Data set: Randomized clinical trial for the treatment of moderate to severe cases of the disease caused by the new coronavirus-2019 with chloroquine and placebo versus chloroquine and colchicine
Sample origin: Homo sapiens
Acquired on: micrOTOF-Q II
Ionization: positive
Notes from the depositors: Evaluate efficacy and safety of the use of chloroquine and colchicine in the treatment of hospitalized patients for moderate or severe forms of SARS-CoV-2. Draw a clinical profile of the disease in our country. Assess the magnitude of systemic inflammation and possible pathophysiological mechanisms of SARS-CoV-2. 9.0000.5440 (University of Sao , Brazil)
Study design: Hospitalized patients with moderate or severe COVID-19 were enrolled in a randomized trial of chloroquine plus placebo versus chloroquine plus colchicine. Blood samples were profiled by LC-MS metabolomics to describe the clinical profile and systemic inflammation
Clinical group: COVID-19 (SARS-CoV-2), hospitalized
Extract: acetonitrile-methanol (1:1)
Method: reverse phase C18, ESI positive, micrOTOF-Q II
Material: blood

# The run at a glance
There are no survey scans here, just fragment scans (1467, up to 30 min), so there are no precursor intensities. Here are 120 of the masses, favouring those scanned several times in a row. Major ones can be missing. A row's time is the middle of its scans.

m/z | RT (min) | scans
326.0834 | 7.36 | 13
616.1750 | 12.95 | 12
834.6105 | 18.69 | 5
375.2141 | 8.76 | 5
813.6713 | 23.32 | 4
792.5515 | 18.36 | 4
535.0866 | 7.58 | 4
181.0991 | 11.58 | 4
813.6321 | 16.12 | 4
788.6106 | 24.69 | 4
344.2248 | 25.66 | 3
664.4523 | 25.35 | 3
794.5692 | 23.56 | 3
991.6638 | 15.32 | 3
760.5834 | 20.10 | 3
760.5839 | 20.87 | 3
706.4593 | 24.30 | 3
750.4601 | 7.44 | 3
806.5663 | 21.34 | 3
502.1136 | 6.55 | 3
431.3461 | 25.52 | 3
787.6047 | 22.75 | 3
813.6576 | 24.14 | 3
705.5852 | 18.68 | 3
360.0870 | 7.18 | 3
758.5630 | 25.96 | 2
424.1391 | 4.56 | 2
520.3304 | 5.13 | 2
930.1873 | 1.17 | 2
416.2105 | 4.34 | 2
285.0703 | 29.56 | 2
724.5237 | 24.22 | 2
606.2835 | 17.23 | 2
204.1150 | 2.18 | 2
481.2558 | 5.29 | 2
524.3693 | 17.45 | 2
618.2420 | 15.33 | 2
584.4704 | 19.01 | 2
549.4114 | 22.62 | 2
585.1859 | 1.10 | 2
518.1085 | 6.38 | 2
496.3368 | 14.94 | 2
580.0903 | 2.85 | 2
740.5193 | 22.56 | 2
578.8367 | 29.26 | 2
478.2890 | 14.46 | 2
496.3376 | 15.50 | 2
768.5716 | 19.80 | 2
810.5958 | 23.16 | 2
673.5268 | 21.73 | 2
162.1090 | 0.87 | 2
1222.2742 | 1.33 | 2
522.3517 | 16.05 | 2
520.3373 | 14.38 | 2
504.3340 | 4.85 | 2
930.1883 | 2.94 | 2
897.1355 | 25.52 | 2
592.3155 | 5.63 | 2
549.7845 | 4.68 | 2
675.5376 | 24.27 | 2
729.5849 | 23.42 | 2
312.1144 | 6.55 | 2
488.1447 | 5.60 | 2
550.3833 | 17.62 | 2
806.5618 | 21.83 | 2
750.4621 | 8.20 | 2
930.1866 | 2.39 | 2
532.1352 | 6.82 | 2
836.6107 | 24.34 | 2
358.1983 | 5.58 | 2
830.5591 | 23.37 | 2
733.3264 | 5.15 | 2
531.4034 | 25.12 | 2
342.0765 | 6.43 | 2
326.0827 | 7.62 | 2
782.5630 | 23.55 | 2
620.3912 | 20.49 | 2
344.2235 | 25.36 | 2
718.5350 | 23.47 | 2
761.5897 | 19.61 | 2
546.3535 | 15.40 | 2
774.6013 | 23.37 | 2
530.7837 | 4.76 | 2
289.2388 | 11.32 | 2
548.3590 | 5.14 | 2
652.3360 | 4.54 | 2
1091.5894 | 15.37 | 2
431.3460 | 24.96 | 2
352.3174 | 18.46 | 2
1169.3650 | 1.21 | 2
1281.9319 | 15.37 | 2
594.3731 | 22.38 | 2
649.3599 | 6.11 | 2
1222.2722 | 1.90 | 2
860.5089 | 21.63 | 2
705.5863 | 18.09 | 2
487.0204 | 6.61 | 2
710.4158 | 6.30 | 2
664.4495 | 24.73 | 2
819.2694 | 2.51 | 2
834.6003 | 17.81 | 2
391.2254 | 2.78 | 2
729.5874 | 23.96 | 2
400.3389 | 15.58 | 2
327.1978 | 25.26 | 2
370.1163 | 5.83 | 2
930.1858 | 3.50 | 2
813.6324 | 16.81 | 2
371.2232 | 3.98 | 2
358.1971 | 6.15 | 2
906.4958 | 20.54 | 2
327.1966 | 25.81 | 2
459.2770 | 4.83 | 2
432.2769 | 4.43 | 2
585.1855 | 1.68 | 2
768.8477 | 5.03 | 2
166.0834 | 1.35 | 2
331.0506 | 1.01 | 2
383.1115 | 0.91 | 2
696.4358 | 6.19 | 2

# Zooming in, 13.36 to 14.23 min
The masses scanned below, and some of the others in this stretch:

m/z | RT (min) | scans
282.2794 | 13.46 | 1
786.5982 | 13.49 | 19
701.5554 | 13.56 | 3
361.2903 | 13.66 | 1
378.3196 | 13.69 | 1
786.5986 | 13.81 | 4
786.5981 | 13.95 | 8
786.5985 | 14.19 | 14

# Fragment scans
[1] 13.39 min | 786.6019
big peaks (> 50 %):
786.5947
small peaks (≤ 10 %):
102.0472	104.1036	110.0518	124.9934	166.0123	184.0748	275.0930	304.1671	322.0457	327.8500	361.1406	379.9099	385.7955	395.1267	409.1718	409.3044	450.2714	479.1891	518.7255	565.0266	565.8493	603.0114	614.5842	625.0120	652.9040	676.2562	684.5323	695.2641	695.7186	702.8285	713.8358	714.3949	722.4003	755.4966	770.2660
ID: Lipid: PC 36:2 (C44H84NO8P, [M+H]+). Only the total of carbons and double bonds is known.
Fragment ions: 786.5947: C44H85NO8P+ (precursor); 614.5842: C41H76NO2+; 184.0748: C12H10NO+; 166.0123: C7H4NO4+

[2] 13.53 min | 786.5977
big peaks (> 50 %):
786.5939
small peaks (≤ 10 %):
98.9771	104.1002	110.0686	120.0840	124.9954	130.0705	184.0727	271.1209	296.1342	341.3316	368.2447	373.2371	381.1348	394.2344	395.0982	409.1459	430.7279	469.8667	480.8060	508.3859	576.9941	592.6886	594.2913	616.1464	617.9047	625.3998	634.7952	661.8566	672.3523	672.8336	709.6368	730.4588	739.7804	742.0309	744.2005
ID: phosphatidylcholine; PC 36:2; C44H84NO8P; [M+H]+. Only the total of carbons and double bonds is known.
Fragment ions: 786.5939: C44H85NO8P+ (precursor); 368.2447: C20H34NO5+; 184.0727: C5H15NO4P+

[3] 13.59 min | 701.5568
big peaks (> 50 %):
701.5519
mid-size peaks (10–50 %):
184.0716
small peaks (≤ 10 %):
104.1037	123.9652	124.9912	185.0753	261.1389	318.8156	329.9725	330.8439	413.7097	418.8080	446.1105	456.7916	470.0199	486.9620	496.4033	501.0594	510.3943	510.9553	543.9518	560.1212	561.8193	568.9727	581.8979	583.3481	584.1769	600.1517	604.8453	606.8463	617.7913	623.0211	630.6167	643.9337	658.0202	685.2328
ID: Level 3: SM 34:2;O2 | C39H77N2O6P | [M+H]+.
Fragment ions: 701.5519: C39H78N2O6P+ (precursor); 184.0716: C5H15NO4P+

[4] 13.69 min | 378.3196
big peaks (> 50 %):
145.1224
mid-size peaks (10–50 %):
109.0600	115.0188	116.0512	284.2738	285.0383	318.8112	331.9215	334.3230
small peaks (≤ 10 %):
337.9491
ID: Ranked ion formulas (unconfirmed): C20H44NO5+ 0.08.

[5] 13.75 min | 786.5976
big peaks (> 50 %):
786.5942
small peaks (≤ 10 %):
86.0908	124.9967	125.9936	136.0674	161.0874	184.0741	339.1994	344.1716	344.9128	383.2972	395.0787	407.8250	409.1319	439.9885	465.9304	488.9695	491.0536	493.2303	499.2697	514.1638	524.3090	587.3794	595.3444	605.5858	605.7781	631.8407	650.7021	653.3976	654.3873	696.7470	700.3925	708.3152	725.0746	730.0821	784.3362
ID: phosphatidylcholine; PC 36:2; C44H84NO8P; [M+H]+. Sum composition; the individual chains are not resolved.
Fragment ions: 786.5942: C44H85NO8P+ (precursor); 605.5858: C40H77O3+; 125.9936: CH5NO4P+

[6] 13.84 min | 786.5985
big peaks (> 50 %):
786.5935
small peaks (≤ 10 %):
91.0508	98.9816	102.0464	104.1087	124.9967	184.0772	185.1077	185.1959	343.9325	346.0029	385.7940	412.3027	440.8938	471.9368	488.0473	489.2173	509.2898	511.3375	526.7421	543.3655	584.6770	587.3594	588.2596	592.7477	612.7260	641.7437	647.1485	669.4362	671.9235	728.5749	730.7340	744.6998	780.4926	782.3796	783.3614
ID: Ion formula probably C44H85NO8P+.

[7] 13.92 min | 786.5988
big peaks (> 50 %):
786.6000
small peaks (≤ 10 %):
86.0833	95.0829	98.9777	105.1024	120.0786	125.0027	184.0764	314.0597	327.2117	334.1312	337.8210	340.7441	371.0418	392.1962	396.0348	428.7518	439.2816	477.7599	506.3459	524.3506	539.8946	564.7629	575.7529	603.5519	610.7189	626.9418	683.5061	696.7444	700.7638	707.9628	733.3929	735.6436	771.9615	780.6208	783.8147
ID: Ion formula probably C44H85NO8P+.

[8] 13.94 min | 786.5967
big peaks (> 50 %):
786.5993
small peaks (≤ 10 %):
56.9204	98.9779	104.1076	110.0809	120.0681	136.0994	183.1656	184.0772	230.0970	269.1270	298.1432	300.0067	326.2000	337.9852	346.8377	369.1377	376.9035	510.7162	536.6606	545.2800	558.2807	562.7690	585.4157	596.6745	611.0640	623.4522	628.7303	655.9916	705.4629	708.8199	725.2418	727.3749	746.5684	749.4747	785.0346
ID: Ion formula probably C44H85NO8P+.

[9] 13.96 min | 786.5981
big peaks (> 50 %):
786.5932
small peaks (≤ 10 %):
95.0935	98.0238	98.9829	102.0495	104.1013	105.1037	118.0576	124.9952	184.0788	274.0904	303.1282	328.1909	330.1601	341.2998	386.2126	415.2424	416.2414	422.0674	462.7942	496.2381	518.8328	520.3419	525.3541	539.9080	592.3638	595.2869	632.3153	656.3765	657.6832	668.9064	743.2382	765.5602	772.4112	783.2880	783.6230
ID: Ion formula probably C44H85NO8P+.

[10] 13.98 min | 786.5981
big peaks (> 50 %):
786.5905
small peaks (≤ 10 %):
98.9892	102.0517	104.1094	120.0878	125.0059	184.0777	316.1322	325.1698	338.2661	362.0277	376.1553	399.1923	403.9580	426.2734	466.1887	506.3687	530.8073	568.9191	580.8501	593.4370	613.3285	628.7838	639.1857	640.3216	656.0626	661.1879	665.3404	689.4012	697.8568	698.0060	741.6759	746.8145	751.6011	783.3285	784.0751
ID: Ion formula probably C44H85NO8P+.

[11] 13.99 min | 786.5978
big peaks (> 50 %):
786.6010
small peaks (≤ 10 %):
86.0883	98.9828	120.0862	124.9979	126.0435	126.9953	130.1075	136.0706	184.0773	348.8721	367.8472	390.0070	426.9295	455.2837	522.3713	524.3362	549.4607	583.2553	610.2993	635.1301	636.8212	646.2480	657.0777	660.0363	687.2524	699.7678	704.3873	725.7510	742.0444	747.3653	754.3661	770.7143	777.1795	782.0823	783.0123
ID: Ion formula probably C44H85NO8P+.

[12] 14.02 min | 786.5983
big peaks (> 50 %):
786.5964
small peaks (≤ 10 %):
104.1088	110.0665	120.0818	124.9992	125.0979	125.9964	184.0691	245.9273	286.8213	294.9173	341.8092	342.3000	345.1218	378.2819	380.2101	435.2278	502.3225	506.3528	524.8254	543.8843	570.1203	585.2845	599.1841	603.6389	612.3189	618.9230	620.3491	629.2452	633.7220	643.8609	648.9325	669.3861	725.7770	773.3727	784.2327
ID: Ion formula probably C44H85NO8P+.

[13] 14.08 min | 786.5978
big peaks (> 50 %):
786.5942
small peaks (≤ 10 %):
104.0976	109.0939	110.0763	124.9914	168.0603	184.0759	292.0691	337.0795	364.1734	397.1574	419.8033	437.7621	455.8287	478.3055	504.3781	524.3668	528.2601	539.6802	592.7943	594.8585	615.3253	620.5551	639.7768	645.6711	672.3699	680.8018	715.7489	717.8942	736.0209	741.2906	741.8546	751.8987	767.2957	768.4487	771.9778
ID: Ion formula probably C44H85NO8P+.

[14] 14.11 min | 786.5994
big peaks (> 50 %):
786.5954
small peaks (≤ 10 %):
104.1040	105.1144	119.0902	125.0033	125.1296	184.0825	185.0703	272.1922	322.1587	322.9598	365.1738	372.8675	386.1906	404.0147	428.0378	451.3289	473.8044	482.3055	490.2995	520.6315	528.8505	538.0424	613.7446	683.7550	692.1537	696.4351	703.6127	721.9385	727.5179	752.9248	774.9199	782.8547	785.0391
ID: Ion formula probably C44H85NO8P+.

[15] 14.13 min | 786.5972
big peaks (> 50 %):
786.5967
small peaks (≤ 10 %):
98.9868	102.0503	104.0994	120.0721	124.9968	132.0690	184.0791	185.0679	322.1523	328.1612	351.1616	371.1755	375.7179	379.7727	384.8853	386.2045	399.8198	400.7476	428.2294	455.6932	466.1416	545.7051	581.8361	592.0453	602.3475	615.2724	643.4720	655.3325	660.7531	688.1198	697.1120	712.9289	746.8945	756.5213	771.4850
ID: Ion formula probably C44H85NO8P+.

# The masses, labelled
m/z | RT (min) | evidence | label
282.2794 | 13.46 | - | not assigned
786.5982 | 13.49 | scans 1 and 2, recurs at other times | PC 36:2, C44H84NO8P [M+H]+ (perhaps background, or a peak's tail)
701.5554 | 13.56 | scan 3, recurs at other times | SM 34:2;O2, C39H77N2O6P [M+H]+ (perhaps background, or a peak's tail)
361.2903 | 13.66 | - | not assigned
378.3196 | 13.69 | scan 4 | not assigned
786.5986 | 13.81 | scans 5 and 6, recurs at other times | PC 36:2, C44H84NO8P [M+H]+ (perhaps background, or a peak's tail)
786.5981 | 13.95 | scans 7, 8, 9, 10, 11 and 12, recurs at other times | tentatively C44H85NO8P+ (perhaps background, or a peak's tail)
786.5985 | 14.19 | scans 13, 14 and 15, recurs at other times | tentatively C44H85NO8P+ (perhaps background, or a peak's tail)